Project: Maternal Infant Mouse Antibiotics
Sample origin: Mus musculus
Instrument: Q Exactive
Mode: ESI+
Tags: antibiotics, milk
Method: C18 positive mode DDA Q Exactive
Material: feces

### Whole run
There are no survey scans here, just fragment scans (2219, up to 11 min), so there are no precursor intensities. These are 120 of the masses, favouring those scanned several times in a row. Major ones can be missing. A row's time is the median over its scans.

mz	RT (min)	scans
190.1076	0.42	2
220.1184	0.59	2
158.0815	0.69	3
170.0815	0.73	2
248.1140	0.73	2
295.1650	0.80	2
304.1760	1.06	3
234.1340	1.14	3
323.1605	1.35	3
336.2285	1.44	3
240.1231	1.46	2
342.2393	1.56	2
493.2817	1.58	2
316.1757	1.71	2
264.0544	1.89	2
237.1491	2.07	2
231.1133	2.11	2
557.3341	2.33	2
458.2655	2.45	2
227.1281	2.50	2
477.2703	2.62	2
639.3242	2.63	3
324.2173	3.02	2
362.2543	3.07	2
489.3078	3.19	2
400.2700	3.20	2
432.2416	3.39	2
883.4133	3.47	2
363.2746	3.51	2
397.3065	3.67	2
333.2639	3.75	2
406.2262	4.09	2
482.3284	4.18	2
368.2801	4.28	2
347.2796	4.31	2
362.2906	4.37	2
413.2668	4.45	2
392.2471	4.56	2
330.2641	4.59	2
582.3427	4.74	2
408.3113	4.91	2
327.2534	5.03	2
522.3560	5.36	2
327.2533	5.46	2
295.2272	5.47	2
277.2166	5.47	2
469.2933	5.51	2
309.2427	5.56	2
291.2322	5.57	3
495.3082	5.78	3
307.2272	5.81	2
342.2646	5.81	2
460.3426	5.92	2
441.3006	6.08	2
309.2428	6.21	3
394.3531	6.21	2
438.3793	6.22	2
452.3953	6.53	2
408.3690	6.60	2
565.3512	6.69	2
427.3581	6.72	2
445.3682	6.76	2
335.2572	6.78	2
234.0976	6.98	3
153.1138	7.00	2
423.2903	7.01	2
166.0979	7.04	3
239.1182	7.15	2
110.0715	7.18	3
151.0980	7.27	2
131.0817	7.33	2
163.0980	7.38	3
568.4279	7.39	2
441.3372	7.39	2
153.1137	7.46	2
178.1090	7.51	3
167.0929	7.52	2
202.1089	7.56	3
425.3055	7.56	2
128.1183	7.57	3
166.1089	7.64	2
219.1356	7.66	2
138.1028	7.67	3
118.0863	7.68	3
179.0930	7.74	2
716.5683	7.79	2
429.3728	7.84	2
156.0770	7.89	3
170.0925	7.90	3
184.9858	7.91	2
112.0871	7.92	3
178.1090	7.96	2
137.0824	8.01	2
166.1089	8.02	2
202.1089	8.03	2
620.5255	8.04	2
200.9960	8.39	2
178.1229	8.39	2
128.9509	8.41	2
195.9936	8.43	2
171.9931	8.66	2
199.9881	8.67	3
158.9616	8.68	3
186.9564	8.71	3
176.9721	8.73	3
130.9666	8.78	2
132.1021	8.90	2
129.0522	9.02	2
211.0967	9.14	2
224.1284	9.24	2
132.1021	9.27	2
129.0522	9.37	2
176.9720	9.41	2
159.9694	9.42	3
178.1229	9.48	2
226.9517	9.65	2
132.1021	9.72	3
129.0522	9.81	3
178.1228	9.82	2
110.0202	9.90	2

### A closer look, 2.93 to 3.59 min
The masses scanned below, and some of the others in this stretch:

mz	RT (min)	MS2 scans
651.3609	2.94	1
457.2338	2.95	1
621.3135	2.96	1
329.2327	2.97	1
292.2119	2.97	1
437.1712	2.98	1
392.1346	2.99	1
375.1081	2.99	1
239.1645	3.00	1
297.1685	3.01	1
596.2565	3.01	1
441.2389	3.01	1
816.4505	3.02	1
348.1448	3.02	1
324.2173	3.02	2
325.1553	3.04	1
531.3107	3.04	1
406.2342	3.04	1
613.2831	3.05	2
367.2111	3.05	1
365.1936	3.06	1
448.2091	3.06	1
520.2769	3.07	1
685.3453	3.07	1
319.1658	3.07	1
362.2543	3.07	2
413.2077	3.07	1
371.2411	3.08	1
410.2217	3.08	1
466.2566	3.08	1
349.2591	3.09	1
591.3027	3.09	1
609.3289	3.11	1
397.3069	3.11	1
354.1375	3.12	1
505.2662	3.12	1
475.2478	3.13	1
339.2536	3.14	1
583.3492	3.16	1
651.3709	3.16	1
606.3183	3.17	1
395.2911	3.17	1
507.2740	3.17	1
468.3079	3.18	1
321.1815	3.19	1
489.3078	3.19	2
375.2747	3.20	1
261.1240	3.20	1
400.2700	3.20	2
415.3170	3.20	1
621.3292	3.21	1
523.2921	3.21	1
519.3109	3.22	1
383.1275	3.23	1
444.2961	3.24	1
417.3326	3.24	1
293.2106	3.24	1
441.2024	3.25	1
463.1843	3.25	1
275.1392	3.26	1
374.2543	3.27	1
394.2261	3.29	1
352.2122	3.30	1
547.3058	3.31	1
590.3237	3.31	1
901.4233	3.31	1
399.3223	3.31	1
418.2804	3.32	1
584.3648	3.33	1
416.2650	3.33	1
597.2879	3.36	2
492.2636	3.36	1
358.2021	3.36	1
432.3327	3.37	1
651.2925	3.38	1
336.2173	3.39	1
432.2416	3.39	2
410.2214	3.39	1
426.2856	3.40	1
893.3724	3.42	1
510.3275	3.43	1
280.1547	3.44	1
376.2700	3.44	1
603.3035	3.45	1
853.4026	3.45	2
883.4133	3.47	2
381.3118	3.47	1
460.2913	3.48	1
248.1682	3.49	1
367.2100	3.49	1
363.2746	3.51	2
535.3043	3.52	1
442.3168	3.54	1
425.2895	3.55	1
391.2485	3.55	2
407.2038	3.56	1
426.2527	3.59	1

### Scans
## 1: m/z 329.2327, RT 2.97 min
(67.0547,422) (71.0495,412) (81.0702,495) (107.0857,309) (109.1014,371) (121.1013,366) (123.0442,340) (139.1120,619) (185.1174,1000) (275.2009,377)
Assigned product ions: 185.1174 C10H17O3+, 139.1120 C9H15O+. Level 3: related to FA 18:2;O, with +O2 (+31.9898 Da). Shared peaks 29, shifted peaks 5. Ion C18H33O5+, neutral C18H32O5. The scaffold is a hypothesis.

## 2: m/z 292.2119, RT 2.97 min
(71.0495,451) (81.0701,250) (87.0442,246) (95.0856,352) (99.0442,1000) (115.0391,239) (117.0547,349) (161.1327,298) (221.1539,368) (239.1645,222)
Tentatively the lipid FA 14:1;O3 (C14H26O5, [M+NH4]+).

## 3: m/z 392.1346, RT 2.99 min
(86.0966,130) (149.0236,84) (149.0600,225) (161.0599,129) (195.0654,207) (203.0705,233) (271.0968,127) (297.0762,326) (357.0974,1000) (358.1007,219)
C19H22NO8+; most likely C19H18O8 as [M+NH4]+. No structure assigned.

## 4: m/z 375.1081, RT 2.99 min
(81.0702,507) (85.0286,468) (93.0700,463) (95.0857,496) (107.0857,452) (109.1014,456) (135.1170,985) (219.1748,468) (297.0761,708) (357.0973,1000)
Comes out with scan 3, and the two masses fit one molecule, C19H18O8, as [M+NH4]+ there and [M+H]+ here. Without that clue: Losses from the precursor: H2O to 357.0973. By mass alone: 135.1170 C10H15+, 95.0857 C7H11+, 93.0700 C7H9+, 85.0286 C4H5O2+, 81.0702 C6H9+.

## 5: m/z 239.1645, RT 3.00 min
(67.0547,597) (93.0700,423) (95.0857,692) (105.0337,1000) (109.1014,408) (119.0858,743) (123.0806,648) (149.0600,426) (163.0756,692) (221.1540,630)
Elutes with scan 2, and together they fit one molecule, C14H26O5, as [M+NH4]+ there and [M+H-2H2O]+ here. The ion is then C14H23O3+.

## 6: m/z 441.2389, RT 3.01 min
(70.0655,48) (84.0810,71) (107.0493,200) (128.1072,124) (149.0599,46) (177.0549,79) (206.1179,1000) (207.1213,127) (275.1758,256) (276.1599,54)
Best formula C25H32N2O5 as [M+H]+; not identified further.

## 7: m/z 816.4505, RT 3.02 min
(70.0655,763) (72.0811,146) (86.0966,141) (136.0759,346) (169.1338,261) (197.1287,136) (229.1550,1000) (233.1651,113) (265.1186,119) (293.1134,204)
C40H62N7O11+; most likely C40H61N7O11 as [M+H]+. No structure assigned.

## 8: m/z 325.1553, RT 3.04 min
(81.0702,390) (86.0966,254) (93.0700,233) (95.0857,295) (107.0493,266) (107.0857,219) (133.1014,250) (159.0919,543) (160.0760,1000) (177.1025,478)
Fragment formulas: 160.0760 C10H10NO+, 159.0919 C10H11N2+. [M+H]+ of C19H20N2O3; best candidate, uncertain: O=C(CCc1ccc(O)cc1)NCCc1c[nH]c2ccc(O)cc12.
Candidates for C19H20N2O3 [M+H]+, with the chance of each:
O=C(CCc1ccc(O)cc1)NCCc1c[nH]c2ccc(O)cc12, p=0.54
something else, p=0.46

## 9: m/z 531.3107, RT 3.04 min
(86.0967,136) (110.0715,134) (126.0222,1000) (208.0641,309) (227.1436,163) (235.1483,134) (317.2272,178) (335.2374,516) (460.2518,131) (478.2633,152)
Assigned product ions: 478.2633 C26H40NO5S+, 227.1436 C16H19O+, 208.0641 C7H14NO4S+, 126.0222 C2H8NO3S+. Tentative composition C26H47N2O7S+.
Candidates for C26H43NO7S [M+NH4]+, with the chance of each:
CC(CCC(=O)NCCS(=O)(=O)O)C1CCC2C3C(=O)C(O)C4CC(O)CCC4(C)C3CCC12C (in silico), p=0.14
something else, p=0.86

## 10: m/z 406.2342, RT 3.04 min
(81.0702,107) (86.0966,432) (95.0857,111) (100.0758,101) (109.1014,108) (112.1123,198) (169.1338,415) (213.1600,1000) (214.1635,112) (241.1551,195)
C21H32N3O5+; most likely C21H31N3O5 as [M+H]+. No structure assigned.

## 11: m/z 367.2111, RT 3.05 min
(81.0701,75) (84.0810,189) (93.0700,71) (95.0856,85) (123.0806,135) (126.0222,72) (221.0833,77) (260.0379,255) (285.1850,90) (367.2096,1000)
By mass alone: 123.0806 C8H11O+, 95.0856 C7H11+, 93.0700 C7H9+, 84.0810 C5H10N+, 81.0701 C6H9+. Often a marker: 84.0810 (lysine or pipecolate immonium); isomers are possible.

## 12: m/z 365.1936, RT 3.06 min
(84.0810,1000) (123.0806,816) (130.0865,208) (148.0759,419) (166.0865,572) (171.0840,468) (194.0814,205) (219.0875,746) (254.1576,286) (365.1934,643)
Formula candidates: C16H33N2O3S2+, score 0.14. By mass alone: 166.0865 C9H12NO2+, 130.0865 C6H12NO2+, 123.0806 C8H11O+, 84.0810 C5H10N+. Often a marker: 84.0810 (lysine or pipecolate immonium); isomers are possible.

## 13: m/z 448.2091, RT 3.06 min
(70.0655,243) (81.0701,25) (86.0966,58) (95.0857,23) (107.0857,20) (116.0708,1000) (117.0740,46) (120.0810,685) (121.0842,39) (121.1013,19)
Assigned ions: 120.0810 C8H10N+, 116.0708 C5H10NO2+. C22H30N3O7+; most likely C22H29N3O7 as [M+H]+. No structure assigned.

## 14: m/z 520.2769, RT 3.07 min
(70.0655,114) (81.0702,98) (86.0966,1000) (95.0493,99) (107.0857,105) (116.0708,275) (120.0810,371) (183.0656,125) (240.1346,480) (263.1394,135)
Peaks explained: 240.1346 C11H18N3O3+, 120.0810 C8H10N+, 86.0966 C5H12N+. C25H38N5O7+; most likely C25H37N5O7 as [M+H]+. No structure assigned.

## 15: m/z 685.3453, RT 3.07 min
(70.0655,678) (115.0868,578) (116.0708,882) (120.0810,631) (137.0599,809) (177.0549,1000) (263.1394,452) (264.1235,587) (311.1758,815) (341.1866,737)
Tentative composition C35H49N4O10+.

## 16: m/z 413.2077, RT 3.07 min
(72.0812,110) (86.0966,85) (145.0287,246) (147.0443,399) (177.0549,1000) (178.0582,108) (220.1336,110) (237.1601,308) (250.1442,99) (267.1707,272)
C23H29N2O5+; most likely C23H28N2O5 as [M+H]+. No structure assigned.
Candidates for C23H28N2O5 [M+H]+, with the chance of each:
COc1cc(C=CC(=O)NCCCCNC(=O)CCc2ccc(O)cc2)ccc1O (in silico), p=0.16
something else, p=0.84

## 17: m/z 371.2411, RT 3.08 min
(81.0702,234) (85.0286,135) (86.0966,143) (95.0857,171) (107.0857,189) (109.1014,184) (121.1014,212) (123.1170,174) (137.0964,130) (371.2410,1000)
By mass alone: 123.1170 C9H15+, 109.1014 C8H13+, 107.0857 C8H11+, 95.0857 C7H11+, 81.0702 C6H9+.

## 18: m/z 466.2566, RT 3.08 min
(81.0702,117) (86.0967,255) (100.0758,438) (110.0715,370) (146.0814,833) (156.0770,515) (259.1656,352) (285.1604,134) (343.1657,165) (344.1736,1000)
Peaks explained: 156.0770 C6H10N3O2+, 146.0814 C6H12NO3+, 110.0715 C5H8N3+, 100.0758 C5H10NO+. Tentative composition C23H36N3O7+.

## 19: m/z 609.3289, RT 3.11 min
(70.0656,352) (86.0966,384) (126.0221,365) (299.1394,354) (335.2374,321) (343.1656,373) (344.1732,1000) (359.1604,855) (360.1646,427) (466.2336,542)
C33H45N4O7+; most likely C33H44N4O7 as [M+H]+. No structure assigned.

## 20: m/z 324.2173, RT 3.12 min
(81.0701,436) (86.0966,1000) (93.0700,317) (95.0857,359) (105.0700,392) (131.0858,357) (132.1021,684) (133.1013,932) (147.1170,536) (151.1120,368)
The ion is C18H30NO4+.

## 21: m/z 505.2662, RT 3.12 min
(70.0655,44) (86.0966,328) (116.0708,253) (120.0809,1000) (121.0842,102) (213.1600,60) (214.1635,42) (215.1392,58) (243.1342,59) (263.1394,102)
Fragments: 120.0809 C8H10N+, 116.0708 C5H10NO2+, 86.0966 C5H12N+. The ion is C25H37N4O7+. Likely class: Carboxylic acids and derivatives.

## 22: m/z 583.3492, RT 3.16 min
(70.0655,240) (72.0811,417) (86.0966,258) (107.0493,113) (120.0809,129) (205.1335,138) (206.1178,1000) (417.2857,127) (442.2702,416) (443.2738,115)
Formula candidates: C32H47N4O6+, score 0.11. By mass alone: 120.0809 C8H10N+, 107.0493 C7H7O+, 86.0966 C5H12N+, 72.0811 C4H10N+, 70.0655 C4H8N+. Often a marker: 70.0655 (proline immonium); isomers are possible.

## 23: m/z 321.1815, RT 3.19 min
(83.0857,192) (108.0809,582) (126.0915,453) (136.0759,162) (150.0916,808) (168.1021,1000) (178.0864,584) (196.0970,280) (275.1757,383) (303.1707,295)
Assigned ions: 275.1757 C16H23N2O2+, 178.0864 C10H12NO2+, 168.1021 C9H14NO2+, 150.0916 C9H12NO+, 126.0915 C7H12NO+, 108.0809 C7H10N+. C17H25N2O4+; most likely C17H24N2O4 as [M+H]+. No structure assigned.

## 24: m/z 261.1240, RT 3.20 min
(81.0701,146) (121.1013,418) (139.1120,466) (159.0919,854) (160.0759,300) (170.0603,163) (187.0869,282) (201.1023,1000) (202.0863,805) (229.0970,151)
Fragments: 202.0863 C12H12NO2+, 201.1023 C12H13N2O+, 159.0919 C10H11N2+. The ion is C14H17N2O3+.

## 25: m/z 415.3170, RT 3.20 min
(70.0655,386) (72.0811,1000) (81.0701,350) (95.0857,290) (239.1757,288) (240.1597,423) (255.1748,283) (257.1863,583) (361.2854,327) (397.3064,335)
Assigned product ions: 397.3064 C22H41N2O4+, 257.1863 C13H25N2O3+, 240.1597 C13H22NO3+, 81.0701 C6H9+, 72.0811 C4H10N+, 70.0655 C4H8N+. C22H43N2O5+; most likely C22H42N2O5 as [M+H]+. No structure assigned.

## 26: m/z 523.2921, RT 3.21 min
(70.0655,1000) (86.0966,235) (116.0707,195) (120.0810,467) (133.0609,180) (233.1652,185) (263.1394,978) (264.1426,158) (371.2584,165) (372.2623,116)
Peaks explained: 263.1394 C14H19N2O3+, 120.0810 C8H10N+, 86.0966 C5H12N+, 70.0655 C4H8N+. C29H39N4O5+; most likely C29H38N4O5 as [M+H]+. No structure assigned.

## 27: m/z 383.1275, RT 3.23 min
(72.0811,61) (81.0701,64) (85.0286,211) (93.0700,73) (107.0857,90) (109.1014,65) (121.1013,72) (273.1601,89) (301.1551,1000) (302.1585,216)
Formula candidates: C17H23N2O6S+, score 0.72. If right, neutral C17H22N2O6S, [M+H]+. By mass alone: 109.1014 C8H13+, 107.0857 C8H11+, 93.0700 C7H9+, 85.0286 C4H5O2+, 81.0701 C6H9+.

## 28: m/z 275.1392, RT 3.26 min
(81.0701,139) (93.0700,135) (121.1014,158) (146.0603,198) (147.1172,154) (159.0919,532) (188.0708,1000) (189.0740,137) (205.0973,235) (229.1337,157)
C15H19N2O3+; most likely C15H18N2O3 as [M+H]+. No structure assigned.
Candidates for C15H18N2O3 [M+H]+, with the chance of each:
C4:0 N-Acyl Tryptophan, CCCC(=O)NC(Cc1c[nH]c2ccccc12)C(=O)O (in silico), p=0.12
3-(1H-indol-3-yl)-2-(2-methylpropanamido)propanoic acid, CC(C)C(=O)NC(Cc1c[nH]c2ccccc12)C(=O)O, p=0.05
something else, p=0.83

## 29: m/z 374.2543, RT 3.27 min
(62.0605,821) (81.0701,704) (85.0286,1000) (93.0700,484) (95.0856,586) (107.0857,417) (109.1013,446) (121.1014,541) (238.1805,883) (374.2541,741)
Fragments: 238.1805 C14H24NO2+, 85.0286 C4H5O2+, 62.0605 C2H8NO+. [M+H]+ of CAR 12:1;O2, C19H35NO6 (rule-based lipid annotation).

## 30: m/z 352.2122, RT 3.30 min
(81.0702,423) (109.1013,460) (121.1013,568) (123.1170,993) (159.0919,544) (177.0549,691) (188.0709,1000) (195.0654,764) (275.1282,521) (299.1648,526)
The ion is C19H30NO5+.

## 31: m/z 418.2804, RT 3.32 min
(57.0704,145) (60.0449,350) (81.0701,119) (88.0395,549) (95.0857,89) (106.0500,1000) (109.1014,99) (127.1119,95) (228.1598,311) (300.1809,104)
C21H40NO7+; most likely C21H39NO7 as [M+H]+. No structure assigned.

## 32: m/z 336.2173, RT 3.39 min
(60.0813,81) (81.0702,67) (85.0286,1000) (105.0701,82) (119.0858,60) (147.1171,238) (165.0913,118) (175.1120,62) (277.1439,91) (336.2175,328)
Assigned product ions: 277.1439 C16H21O4+, 165.0913 C10H13O2+, 147.1171 C11H15+, 105.0701 C8H9+, 85.0286 C4H5O2+, 60.0813 C3H10N+. The ion is C19H30NO4+.

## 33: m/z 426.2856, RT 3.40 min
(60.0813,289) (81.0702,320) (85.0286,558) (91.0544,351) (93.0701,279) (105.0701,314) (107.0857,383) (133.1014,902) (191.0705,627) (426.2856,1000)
[M+H]+ of CAR 16:3;O2, C23H39NO6 (rule-based lipid annotation). The places of the oxygens and of any double bond are not determined.

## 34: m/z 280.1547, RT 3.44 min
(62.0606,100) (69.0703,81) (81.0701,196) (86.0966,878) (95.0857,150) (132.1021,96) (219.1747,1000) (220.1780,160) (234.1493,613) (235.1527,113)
The ion is C15H22NO4+.

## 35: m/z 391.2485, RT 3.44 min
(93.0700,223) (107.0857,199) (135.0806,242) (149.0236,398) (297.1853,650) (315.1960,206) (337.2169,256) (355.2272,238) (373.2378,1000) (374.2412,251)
The ion is C23H35O5+.

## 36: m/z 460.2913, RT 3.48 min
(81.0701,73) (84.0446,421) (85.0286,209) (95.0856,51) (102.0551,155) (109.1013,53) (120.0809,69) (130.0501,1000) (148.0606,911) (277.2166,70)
C23H42NO8+; most likely C23H41NO8 as [M+H]+. No structure assigned.

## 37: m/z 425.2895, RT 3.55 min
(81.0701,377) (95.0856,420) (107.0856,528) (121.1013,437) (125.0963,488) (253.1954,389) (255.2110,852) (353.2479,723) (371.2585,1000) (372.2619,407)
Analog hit: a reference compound | CC1CCC2(CO)C(C(=O)O)=CCCC2C1(C)CCC(CO)CCO | [M+H-H2O]+ | delta +88.0524 | +C4H8O2. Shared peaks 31, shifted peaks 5. Ion formula C24H41O6+. Treat the relationship as a lead only.

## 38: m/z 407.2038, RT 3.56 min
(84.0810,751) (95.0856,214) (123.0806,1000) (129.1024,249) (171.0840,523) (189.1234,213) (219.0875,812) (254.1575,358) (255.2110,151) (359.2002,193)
C18H35N2O4S2+; most likely C18H34N2O4S2 as [M+H]+. No structure assigned.
Candidates for C18H34N2O4S2 [M+H]+, with the chance of each:
CSCCC(CCCCC(=O)NCCCCC(NC(C)=O)C(=O)O)SC (in silico), p=0.12
something else, p=0.88

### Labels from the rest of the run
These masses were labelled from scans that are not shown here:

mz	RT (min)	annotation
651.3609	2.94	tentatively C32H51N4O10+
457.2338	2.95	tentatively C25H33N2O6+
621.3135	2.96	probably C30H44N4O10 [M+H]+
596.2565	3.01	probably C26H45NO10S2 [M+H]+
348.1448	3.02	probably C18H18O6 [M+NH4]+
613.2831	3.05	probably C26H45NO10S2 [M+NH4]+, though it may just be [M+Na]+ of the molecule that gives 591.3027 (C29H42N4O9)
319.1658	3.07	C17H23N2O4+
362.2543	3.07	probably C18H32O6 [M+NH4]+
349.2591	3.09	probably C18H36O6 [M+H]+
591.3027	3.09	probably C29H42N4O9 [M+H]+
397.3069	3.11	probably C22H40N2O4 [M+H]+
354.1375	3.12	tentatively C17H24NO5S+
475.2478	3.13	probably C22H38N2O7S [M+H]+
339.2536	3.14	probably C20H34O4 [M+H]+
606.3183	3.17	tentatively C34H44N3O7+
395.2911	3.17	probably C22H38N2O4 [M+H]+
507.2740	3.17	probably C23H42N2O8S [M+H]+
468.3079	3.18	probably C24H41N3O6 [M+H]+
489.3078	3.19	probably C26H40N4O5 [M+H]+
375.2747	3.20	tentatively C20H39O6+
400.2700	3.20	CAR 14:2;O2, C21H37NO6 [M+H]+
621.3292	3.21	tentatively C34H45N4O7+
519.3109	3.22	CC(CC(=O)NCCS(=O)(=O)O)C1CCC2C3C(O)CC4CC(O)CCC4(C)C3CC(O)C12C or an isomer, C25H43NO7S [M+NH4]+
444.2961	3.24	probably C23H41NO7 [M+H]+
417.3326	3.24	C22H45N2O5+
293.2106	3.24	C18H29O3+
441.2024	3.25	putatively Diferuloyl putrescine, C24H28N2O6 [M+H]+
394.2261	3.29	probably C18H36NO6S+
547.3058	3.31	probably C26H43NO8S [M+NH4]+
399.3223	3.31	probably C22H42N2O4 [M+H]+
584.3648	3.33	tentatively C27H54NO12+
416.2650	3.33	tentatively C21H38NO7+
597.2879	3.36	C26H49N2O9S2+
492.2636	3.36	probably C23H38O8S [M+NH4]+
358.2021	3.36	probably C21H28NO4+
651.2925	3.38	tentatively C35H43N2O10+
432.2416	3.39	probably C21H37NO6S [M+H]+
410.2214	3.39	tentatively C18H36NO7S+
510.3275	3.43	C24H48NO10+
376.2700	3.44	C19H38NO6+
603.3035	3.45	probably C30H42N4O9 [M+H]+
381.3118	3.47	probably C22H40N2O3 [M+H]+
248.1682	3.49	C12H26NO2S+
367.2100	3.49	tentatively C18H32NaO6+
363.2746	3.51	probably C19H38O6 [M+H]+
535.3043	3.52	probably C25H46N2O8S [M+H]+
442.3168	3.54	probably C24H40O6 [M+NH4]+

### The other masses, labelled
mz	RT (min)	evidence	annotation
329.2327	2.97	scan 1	C18H33O5+
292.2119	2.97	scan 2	tentatively FA 14:1;O3, C14H26O5 [M+NH4]+
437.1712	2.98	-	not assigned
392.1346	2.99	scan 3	probably C19H18O8 [M+NH4]+
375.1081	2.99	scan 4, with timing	probably [M+H]+ of the molecule that gives 392.1346 (C19H18O8)
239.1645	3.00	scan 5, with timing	probably [M+H-2H2O]+ of the molecule that gives 292.2119 (tentatively FA 14:1;O3)
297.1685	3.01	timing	probably [M+Na]+ of the molecule that gives 292.2119 (tentatively FA 14:1;O3)
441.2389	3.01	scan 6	probably C25H32N2O5 [M+H]+
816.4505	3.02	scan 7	probably C40H61N7O11 [M+H]+
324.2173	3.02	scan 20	C18H30NO4+
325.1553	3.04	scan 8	tentatively O=C(CCc1ccc(O)cc1)NCCc1c[nH]c2ccc(O)cc12, C19H20N2O3 [M+H]+
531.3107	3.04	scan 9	tentatively C26H47N2O7S+
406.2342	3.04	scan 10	probably C21H31N3O5 [M+H]+
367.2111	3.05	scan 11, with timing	probably [M+Na]+ of the molecule that gives 362.2543 (C18H32O6)
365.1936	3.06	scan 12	not assigned
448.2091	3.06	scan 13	probably C22H29N3O7 [M+H]+
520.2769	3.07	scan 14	probably C25H37N5O7 [M+H]+
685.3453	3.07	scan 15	tentatively C35H49N4O10+
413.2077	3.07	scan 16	probably C23H28N2O5 [M+H]+
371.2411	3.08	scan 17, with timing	probably [M+Na]+ of the molecule that gives 349.2591 (C18H36O6)
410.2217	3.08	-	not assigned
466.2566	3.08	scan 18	tentatively C23H36N3O7+
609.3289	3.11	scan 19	probably C33H44N4O7 [M+H]+
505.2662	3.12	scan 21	C25H37N4O7+
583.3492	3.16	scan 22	not assigned
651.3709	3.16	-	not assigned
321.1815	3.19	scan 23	probably C17H24N2O4 [M+H]+
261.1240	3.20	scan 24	C14H17N2O3+
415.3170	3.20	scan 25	probably C22H42N2O5 [M+H]+
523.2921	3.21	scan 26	probably C29H38N4O5 [M+H]+
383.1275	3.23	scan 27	not assigned
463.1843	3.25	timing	probably [M+Na]+ of the molecule that gives 441.2024 (putatively Diferuloyl putrescine)
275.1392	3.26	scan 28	probably C15H18N2O3 [M+H]+
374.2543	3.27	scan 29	CAR 12:1;O2, C19H35NO6 [M+H]+
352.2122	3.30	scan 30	C19H30NO5+
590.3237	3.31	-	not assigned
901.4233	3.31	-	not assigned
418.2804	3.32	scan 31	probably C21H39NO7 [M+H]+
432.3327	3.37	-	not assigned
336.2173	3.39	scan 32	C19H30NO4+
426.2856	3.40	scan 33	CAR 16:3;O2, C23H39NO6 [M+H]+
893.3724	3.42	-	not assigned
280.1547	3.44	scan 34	C15H22NO4+
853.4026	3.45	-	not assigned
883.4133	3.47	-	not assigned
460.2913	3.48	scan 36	probably C23H41NO8 [M+H]+
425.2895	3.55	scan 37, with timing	probably [M+H]+ of the molecule that gives 442.3168 (C24H40O6)
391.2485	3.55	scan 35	C23H35O5+
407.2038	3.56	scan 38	probably C18H34N2O4S2 [M+H]+
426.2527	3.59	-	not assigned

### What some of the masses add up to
- At 2.97 min, 3 masses probably come from one molecule, tentatively FA 14:1;O3 (C14H26O5): 292.2119 [M+NH4]+, 297.1685 [M+Na]+ and 239.1645 [M+H-2H2O]+.
- At 2.99 min, 2 masses probably come from one molecule, C19H18O8: 392.1346 [M+NH4]+ and 375.1081 [M+H]+.
- At 3.07 min, 2 masses probably come from one molecule, C18H32O6: 362.2543 [M+NH4]+ and 367.2111 [M+Na]+.
- At 3.09 min, 2 masses probably come from one molecule, C18H36O6: 349.2591 [M+H]+ and 371.2411 [M+Na]+.
- At 3.25 min, 2 masses probably come from one molecule, putatively Diferuloyl putrescine (C24H28N2O6): 441.2024 [M+H]+ and 463.1843 [M+Na]+.
- At 3.54 min, 2 masses probably come from one molecule, C24H40O6: 442.3168 [M+NH4]+ and 425.2895 [M+H]+.